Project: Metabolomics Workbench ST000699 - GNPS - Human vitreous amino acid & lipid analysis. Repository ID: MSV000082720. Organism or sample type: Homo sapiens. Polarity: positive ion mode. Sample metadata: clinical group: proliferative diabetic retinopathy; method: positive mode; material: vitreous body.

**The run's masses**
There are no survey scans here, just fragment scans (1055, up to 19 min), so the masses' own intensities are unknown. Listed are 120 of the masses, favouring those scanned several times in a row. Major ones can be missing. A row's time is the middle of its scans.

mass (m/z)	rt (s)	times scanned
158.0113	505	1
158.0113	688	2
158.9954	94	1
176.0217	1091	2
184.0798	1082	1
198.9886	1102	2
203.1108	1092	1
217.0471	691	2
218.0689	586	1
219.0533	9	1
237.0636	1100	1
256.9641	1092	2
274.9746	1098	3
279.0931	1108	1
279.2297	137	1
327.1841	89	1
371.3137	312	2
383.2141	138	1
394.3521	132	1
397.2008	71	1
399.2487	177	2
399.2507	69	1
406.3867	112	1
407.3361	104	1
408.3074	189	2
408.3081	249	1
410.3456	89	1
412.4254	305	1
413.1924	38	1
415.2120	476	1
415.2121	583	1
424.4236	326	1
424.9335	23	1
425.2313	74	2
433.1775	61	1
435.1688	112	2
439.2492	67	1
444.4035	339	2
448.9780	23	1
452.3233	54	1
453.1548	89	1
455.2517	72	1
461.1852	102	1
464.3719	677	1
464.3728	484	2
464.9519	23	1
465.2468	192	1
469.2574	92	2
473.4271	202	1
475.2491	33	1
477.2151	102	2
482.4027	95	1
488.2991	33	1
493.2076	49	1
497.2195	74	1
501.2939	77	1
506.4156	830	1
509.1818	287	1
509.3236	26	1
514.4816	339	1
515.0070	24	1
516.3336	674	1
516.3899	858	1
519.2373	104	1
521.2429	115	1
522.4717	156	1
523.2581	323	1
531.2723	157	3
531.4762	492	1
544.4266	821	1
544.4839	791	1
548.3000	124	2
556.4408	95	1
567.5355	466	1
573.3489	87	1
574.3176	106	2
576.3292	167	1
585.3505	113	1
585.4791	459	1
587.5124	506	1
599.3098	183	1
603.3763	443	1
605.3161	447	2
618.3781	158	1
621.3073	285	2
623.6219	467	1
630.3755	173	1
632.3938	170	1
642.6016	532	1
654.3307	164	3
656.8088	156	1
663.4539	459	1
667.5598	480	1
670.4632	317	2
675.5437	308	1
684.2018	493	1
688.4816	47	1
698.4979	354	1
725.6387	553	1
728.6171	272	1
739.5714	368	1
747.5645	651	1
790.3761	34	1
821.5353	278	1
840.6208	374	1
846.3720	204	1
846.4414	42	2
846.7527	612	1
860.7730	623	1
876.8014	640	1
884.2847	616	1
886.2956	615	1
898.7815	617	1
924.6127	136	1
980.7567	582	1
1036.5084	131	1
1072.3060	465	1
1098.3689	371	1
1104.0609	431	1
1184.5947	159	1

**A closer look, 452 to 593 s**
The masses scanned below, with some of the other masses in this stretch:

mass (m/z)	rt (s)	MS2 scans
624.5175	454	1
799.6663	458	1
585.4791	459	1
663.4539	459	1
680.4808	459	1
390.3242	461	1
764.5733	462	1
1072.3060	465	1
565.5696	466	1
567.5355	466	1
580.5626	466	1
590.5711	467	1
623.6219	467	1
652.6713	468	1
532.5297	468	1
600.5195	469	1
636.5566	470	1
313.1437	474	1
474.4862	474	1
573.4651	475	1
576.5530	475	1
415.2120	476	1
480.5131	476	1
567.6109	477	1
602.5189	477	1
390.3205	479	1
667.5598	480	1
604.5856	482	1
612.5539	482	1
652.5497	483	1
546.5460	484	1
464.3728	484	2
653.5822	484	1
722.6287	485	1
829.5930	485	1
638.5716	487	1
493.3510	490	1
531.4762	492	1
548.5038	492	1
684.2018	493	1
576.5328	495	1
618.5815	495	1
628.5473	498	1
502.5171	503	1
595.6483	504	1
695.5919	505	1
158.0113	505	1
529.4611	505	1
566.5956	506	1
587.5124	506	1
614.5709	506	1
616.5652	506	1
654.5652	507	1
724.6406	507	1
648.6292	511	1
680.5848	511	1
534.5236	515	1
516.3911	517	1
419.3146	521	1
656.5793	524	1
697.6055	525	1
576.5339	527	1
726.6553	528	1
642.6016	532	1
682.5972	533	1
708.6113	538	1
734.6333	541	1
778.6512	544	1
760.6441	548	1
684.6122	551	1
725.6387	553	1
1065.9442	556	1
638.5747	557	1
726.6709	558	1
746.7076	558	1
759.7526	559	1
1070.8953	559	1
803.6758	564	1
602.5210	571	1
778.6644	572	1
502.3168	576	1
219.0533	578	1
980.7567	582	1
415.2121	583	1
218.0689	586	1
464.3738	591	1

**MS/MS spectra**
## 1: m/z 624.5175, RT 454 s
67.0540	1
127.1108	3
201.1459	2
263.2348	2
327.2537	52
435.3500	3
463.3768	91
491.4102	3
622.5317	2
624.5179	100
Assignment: triacylglycerol; TG 34:2; C37H66O6; [M+NH4]+. Only the total of carbons and double bonds is known.
Peak assignments: 327.2537 = C19H35O4+; 463.3768 = C29H51O4+; 624.5179 = C37H70NO6+ (precursor)

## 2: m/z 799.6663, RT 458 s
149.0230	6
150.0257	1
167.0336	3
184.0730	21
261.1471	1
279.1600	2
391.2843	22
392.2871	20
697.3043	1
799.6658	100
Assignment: sphingomyelin; SM 41:2;O2; C46H91N2O6P; [M+H]+.
Peak assignments: 149.0230 = C8H5O3+; 184.0730 = C5H15NO4P+; 261.1471 = C16H21O3+; 799.6658 = C46H92N2O6P+ (precursor)

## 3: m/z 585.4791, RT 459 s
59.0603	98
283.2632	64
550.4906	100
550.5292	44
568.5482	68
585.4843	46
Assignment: Ion formula probably C33H65N2O6+. This ion alone may not settle the call.

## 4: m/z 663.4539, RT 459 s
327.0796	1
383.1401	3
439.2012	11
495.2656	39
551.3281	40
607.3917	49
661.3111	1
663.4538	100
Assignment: [M+H]+ of Tris(2,4-di-tert-butylphenyl)phosphate (C42H63O4P); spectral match. CC(C)(C)c1ccc(OP(=O)(Oc2ccc(C(C)(C)C)cc2C(C)(C)C)Oc2ccc(C(C)(C)C)cc2C(C)(C)C)c(C(C)(C)C)c1 Regioisomers cannot be ruled out by MS2.
Peak assignments: 383.1401 = C22H24O4P+; 439.2012 = C26H32O4P+; 495.2656 = C30H40O4P+; 551.3281 = C34H48O4P+; 607.3917 = C38H56O4P+ loss of C4H8; 663.4538 = C42H64O4P+ (precursor)

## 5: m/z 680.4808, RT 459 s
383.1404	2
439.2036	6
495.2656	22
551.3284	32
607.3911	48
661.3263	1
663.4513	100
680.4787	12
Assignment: Elutes with scan 4, and the two masses fit one molecule, C42H63O4P, as [M+H]+ there and [M+NH4]+ here. [M+NH4]+ of C42H63O4P; probably Tris(2,4-di-tert-butylphenyl)phosphate, CC(C)(C)c1ccc(OP(=O)(Oc2ccc(C(C)(C)C)cc2C(C)(C)C)Oc2ccc(C(C)(C)C)cc2C(C)(C)C)c(C(C)(C)C)c1 or a near isomer. (p = 0.78). Class: Organic phosphoric acids and derivatives.
Peak assignments: 439.2036 = C26H32O4P+; 495.2656 = C30H40O4P+; 551.3284 = C34H48O4P+; 607.3911 = C38H56O4P+ loss of C4H11N; 663.4513 = C42H64O4P+ loss of NH3; 680.4787 = C42H67NO4P+ (precursor)
Possible structures for C42H63O4P [M+NH4]+ (probability): 0.49 Tris(2,4-di-tert-butylphenyl)phosphate, CC(C)(C)c1ccc(OP(=O)(Oc2ccc(C(C)(C)C)cc2C(C)(C)C)Oc2ccc(C(C)(C)C)cc2C(C)(C)C)c(C(C)(C)C)c1; 0.04 tris(3,5-ditert-butylphenyl) phosphate, CC(C)(C)c1cc(OP(=O)(Oc2cc(C(C)(C)C)cc(C(C)(C)C)c2)Oc2cc(C(C)(C)C)cc(C(C)(C)C)c2)cc(C(C)(C)C)c1; 0.47 none of these

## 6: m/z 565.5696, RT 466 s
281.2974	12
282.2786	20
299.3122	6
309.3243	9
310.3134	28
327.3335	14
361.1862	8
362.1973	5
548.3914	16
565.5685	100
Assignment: Ion formula probably C36H73N2O2+. This scan alone may not settle the call.

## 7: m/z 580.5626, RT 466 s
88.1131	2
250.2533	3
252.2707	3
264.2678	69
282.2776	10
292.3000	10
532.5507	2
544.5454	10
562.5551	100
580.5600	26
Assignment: [M+H]+ of Cer 18:1;O2/19:0, C37H73NO3 (rule-based lipid annotation). Double-bond positions are not determined.
Peak assignments: 264.2678 = C18H34N+; 282.2776 = C18H36NO+; 292.3000 = C20H38N+; 544.5454 = C37H70NO+ loss of 2 H2O; 562.5551 = C37H72NO2+ loss of H2O; 580.5600 = C37H74NO3+ (precursor)

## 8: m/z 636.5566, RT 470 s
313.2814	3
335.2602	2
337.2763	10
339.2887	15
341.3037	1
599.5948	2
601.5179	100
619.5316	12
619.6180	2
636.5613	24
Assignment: Likely formula C39H70O5 ([M+NH4]+, ion C39H74NO5+). (p = 0.99).
Peak assignments: 339.2887 = C21H39O3+; 601.5179 = C39H69O4+ loss of H2O + NH3; 619.5316 = C39H71O5+ loss of NH3; 636.5613 = C39H74NO5+ (precursor)

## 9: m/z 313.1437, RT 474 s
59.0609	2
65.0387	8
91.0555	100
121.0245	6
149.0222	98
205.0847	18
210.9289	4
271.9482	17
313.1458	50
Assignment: Ion formula probably C19H21O4+. This scan alone may not settle the call.

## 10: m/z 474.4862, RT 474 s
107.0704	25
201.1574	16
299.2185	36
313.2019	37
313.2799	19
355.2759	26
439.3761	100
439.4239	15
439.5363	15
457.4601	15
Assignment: Ion formula probably C29H64NO3+. This scan alone may not settle the call. Much of the strong signal is not assigned to this ion.

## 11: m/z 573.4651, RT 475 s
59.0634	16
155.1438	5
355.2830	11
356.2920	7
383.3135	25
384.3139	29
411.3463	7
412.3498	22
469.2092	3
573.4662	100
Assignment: Ion formula probably C35H66KO3+. This ion alone may not settle the call.

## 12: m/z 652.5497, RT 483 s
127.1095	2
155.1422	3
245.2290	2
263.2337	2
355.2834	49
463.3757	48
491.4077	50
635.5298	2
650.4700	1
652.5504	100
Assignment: Level 3: TG 36:2 | C39H70O6 | [M+NH4]+. Only the total of carbons and double bonds is known.
Peak assignments: 155.1422 = C10H19O+; 355.2834 = C21H39O4+; 463.3757 = C29H51O4+; 491.4077 = C31H55O4+; 652.5504 = C39H74NO6+ (precursor)

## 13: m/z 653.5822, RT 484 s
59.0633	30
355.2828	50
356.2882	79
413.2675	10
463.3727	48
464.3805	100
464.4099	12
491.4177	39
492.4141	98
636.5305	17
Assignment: The ion is C39H77N2O5+. This ion alone may not settle the call.

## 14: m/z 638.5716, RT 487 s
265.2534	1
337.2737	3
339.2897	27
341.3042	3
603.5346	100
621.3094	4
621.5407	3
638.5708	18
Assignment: [M+NH4]+ of DG 18:1_18:1, C39H72O5 (rule-based lipid annotation). Chain lengths come from the fragments; sn-positions and double-bond positions are open.
Peak assignments: 339.2897 = C21H39O3+; 603.5346 = C39H71O4+ loss of H2O + NH3; 638.5708 = C39H76NO5+ (precursor)

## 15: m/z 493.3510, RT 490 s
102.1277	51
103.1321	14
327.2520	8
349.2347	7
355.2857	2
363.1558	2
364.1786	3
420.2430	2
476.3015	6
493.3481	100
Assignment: The ion is C27H50NaO6+.

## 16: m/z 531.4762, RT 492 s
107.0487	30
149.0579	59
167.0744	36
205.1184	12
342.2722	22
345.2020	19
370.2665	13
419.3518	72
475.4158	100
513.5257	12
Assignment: [M+H]+ of C35H62O3; a weak lead is Irganox 1076, CCCCCCCCCCCCCCCCCCOC(=O)CCc1cc(C(C)(C)C)c(O)c(C(C)(C)C)c1 or something close to it. This scan alone may not settle the call. (p = 0.65).
Peak assignments: 107.0487 = C7H7O+; 419.3518 = C27H47O3+; 475.4158 = C31H55O3+ loss of C4H8
Possible structures for C35H62O3 [M+H]+ (probability): 0.38 Irganox 1076, CCCCCCCCCCCCCCCCCCOC(=O)CCc1cc(C(C)(C)C)c(O)c(C(C)(C)C)c1; 0.05 octadecyl 3-(2,3-ditert-butyl-4-hydroxyphenyl)propanoate, CCCCCCCCCCCCCCCCCCOC(=O)CCc1ccc(O)c(C(C)(C)C)c1C(C)(C)C; 0.04 octadecyl 3-(2,6-ditert-butyl-4-hydroxyphenyl)propanoate, CCCCCCCCCCCCCCCCCCOC(=O)CCc1c(C(C)(C)C)cc(O)cc1C(C)(C)C; 0.03 CCCCCCCCCCCCCCCC(CC)OC(=O)CCc1cc(C(C)(C)C)c(O)c(C(C)(C)C)c1; 0.03 CC(C)CCCCCCCCCCCCCCCOC(=O)CCc1cc(C(C)(C)C)c(O)c(C(C)(C)C)c1; 0.47 none of these

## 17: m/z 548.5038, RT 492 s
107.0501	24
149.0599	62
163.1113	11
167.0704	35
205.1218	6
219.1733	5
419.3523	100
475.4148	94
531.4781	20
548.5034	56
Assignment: Appears at about the same time as scan 16, and together they fit one molecule, C35H62O3, as [M+H]+ there and [M+NH4]+ here. So this ion is probably C35H66NO3+.
Peak assignments: 107.0501 = C7H7O+; 149.0599 = C9H9O2+; 163.1113 = C11H15O+; 167.0704 = C9H11O3+; 205.1218 = C13H17O2+; 219.1733 = C15H23O+; 419.3523 = C27H47O3+; 475.4148 = C31H55O3+ loss of C4H11N; 531.4781 = C35H63O3+ loss of NH3; 548.5034 = C35H66NO3+ (precursor)

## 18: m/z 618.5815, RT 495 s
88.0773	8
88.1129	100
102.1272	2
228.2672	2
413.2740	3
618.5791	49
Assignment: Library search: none. Candidate ion formulas, none certain: C40H76NO3+, score 0.75. Small ions: 88.1129 C5H14N+.

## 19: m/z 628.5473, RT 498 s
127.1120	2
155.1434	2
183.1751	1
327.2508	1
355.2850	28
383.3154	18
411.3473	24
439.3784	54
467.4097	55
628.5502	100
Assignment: Lipid: TG 34:0 (C37H70O6, [M+NH4]+). Only the total of carbons and double bonds is known.
Peak assignments: 355.2850 = C21H39O4+; 383.3154 = C23H43O4+; 411.3473 = C25H47O4+; 439.3784 = C27H51O4+; 467.4097 = C29H55O4+; 628.5502 = C37H74NO6+ (precursor)

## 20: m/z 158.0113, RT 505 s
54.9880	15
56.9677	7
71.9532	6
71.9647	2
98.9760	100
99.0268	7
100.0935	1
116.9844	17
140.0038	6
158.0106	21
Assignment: Reads as inorganic or metal-containing ion. (p = 0.80)

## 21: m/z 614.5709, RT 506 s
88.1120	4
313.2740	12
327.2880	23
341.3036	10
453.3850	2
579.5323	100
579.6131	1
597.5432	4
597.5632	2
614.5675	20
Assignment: Level 3: DG 34:0 | C37H72O5 | [M+NH4]+. Only the total of carbons and double bonds is known.
Peak assignments: 313.2740 = C19H37O3+; 327.2880 = C20H39O3+; 341.3036 = C21H41O3+; 579.5323 = C37H71O4+ loss of H2O + NH3; 597.5432 = C37H73O5+ loss of NH3; 614.5675 = C37H76NO5+ (precursor)

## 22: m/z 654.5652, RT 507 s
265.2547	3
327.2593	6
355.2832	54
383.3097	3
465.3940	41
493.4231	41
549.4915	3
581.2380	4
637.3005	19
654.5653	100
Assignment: [M+NH4]+ of TG 36:1, C39H72O6 (rule-based lipid annotation).
Peak assignments: 355.2832 = C21H39O4+; 465.3940 = C29H53O4+; 493.4231 = C31H57O4+; 654.5653 = C39H76NO6+ (precursor)

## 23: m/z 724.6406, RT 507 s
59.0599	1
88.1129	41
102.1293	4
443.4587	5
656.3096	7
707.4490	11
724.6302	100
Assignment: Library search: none. Candidate ion formulas, none certain: C51H82NO+, score 0.19. Small ions: 88.1129 C5H14N+.

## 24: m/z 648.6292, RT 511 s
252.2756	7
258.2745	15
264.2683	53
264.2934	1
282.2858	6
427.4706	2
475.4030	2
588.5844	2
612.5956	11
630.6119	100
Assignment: The ion is C42H82NO3+. This scan alone may not settle the call.

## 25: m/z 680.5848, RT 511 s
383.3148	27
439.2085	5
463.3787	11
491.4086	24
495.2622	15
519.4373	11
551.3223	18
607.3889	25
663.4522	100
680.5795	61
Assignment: Level 3: TG 38:2 | C41H74O6 | [M+NH4]+.
Peak assignments: 383.3148 = C23H43O4+; 463.3787 = C29H51O4+; 491.4086 = C31H55O4+; 680.5795 = C41H78NO6+ (precursor)

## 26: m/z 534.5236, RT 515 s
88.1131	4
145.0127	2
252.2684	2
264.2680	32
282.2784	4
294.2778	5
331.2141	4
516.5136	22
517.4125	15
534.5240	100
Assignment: The fragments point to ceramide: Cer 18:1;O2/17:0, C35H69NO3, [M+H-H2O]+.
Peak assignments: 88.1131 = C5H14N+; 252.2684 = C17H34N+; 264.2680 = C18H34N+; 282.2784 = C18H36NO+; 294.2778 = C19H36NO+; 516.5136 = C35H66NO+ loss of H2O; 534.5240 = C35H68NO2+ (precursor)

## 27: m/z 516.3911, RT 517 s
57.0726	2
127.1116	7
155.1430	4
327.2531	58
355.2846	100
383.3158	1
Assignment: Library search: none. Candidate ion formulas, none certain: C28H54NO7+, score 0.29.

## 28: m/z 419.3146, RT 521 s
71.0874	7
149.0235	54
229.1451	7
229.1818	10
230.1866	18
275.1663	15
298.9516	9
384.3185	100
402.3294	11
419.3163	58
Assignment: Likely formula C26H42O4 ([M+H]+, ion C26H43O4+).

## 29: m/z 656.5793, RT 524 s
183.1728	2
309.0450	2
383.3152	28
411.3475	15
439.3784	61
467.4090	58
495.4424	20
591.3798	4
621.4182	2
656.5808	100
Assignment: Level 3: TG 36:0 | C39H74O6 | [M+NH4]+. Sum composition; the individual chains are not resolved.
Peak assignments: 383.3152 = C23H43O4+; 411.3475 = C25H47O4+; 439.3784 = C27H51O4+; 467.4090 = C29H55O4+; 495.4424 = C31H59O4+; 656.5808 = C39H78NO6+ (precursor)

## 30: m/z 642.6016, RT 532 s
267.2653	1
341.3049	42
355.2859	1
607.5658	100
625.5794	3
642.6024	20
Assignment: diacylglycerol; DG 18:0_18:0; C39H76O5; [M+NH4]+.
Peak assignments: 341.3049 = C21H41O3+; 607.5658 = C39H75O4+ loss of H2O + NH3; 642.6024 = C39H80NO5+ (precursor)

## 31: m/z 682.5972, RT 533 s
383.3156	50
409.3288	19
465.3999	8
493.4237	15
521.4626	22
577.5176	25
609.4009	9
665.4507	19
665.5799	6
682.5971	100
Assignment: Level 3: TG 38:1 | C41H76O6 | [M+NH4]+. Sum composition; the individual chains are not resolved.
Peak assignments: 383.3156 = C23H43O4+; 409.3288 = C25H45O4+; 493.4237 = C31H57O4+; 577.5176 = C37H69O4+; 682.5971 = C41H80NO6+ (precursor)

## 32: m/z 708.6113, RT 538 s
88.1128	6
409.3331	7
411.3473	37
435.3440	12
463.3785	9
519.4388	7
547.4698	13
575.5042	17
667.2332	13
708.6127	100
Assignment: The ion is C43H82NO6+. (p = 1.00).
Peak assignments: 409.3331 = C25H45O4+; 411.3473 = C25H47O4+; 463.3785 = C29H51O4+; 519.4388 = C33H59O4+; 547.4698 = C35H63O4+; 575.5042 = C37H67O4+; 708.6127 = C43H82NO6+ (precursor)

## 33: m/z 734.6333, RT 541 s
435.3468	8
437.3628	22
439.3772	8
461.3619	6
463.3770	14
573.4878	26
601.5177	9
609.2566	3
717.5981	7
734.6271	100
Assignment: Likely formula C45H80O6 ([M+NH4]+, ion C45H84NO6+). (p = 0.97).
Peak assignments: 435.3468 = C27H47O4+; 437.3628 = C27H49O4+; 439.3772 = C27H51O4+; 461.3619 = C29H49O4+; 463.3770 = C29H51O4+; 573.4878 = C37H65O4+; 601.5177 = C39H69O4+; 734.6271 = C45H84NO6+ (precursor)

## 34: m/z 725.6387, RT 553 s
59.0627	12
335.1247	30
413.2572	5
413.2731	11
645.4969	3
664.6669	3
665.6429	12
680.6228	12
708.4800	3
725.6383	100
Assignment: The ion is C43H85N2O6+. This ion alone may not settle the call.

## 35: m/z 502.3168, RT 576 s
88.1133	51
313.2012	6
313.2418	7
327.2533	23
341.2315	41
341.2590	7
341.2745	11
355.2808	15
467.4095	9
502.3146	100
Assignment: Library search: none. Formula: undetermined. Small ions: 88.1133 C5H14N+.

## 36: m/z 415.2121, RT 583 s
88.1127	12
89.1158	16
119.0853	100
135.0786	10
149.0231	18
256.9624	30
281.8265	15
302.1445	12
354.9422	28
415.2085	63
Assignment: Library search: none. Formula: undetermined. Small ions: 119.0853 C9H11+, 88.1127 C5H14N+.

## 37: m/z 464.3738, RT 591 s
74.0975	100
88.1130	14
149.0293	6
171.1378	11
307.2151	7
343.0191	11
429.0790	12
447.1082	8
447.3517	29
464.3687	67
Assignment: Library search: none. Candidate ion formulas, none certain: C28H50NO4+, score 0.40. Small ions: 88.1130 C5H14N+, 74.0975 C4H12N+.

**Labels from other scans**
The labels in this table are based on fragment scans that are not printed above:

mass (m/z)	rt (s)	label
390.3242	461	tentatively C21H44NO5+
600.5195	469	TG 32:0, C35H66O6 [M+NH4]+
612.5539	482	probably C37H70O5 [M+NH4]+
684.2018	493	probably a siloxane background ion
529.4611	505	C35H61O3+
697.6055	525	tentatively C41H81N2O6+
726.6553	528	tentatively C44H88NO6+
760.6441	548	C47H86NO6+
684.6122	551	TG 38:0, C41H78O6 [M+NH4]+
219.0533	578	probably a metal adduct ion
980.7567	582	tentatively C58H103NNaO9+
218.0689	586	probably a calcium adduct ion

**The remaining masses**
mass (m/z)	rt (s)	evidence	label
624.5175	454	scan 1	TG 34:2, C37H66O6 [M+NH4]+
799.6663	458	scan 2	SM 41:2;O2, C46H91N2O6P [M+H]+
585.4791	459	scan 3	tentatively C33H65N2O6+
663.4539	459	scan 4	putatively Tris(2,4-di-tert-butylphenyl)phosphate, C42H63O4P [M+H]+, usually a lab contaminant
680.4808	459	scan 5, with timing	probably [M+NH4]+ of the molecule that gives 663.4539 (putatively Tris(2,4-di-tert-butylphenyl)phosphate), usually a lab contaminant
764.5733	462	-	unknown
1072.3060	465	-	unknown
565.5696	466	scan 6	tentatively C36H73N2O2+
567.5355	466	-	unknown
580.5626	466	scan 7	Cer 18:1;O2/19:0, C37H73NO3 [M+H]+
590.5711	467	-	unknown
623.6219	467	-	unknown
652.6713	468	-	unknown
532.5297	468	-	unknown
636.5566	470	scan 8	probably C39H70O5 [M+NH4]+
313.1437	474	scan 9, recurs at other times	tentatively C19H21O4+ (perhaps background, or a peak's tail)
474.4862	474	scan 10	tentatively C29H64NO3+ (the spectrum may be mixed)
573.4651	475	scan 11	tentatively C35H66KO3+
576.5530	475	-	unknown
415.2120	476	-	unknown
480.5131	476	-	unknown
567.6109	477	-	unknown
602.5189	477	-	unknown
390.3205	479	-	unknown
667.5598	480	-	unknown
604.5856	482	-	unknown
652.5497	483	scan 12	TG 36:2, C39H70O6 [M+NH4]+
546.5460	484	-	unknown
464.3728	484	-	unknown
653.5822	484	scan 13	probably C39H77N2O5+
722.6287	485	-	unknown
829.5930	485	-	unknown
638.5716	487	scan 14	DG 18:1_18:1, C39H72O5 [M+NH4]+
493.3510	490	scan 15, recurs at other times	probably C27H50NaO6+ (perhaps background, or a peak's tail)
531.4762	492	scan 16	tentatively Irganox 1076 or an isomer, C35H62O3 [M+H]+, usually a lab contaminant
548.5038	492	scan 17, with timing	probably [M+NH4]+ of the molecule that gives 531.4762 (tentatively Irganox 1076 or an isomer), usually a lab contaminant
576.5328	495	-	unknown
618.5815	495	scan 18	unknown
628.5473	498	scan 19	TG 34:0, C37H70O6 [M+NH4]+
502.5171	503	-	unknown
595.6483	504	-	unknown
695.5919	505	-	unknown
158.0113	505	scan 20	probably an inorganic or metal-containing ion
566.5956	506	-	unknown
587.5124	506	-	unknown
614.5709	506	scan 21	DG 34:0, C37H72O5 [M+NH4]+
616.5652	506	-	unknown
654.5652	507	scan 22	TG 36:1, C39H72O6 [M+NH4]+
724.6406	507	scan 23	unknown
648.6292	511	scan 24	probably C42H82NO3+
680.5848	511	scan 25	TG 38:2, C41H74O6 [M+NH4]+
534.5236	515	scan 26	Cer 18:1;O2/17:0, C35H69NO3 [M+H-H2O]+
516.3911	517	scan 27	unknown
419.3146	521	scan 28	probably C26H42O4 [M+H]+
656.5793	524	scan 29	TG 36:0, C39H74O6 [M+NH4]+
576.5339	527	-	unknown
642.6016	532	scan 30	DG 18:0_18:0, C39H76O5 [M+NH4]+
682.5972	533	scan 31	TG 38:1, C41H76O6 [M+NH4]+
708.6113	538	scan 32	C43H82NO6+
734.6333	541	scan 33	probably C45H80O6 [M+NH4]+
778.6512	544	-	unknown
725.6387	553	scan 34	probably C43H85N2O6+
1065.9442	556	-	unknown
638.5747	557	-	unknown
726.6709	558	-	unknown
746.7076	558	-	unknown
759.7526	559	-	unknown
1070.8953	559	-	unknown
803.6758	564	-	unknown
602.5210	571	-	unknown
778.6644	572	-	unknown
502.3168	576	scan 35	unknown
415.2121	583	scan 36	unknown
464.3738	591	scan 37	unknown

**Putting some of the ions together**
- At 459 s, 2 masses probably come from one molecule, putatively Tris(2,4-di-tert-butylphenyl)phosphate (C42H63O4P), usually a lab contaminant: 663.4539 [M+H]+ and 680.4808 [M+NH4]+.
- At 492 s, 2 masses probably come from one molecule, tentatively Irganox 1076 or an isomer (C35H62O3), usually a lab contaminant: 531.4762 [M+H]+ and 548.5038 [M+NH4]+.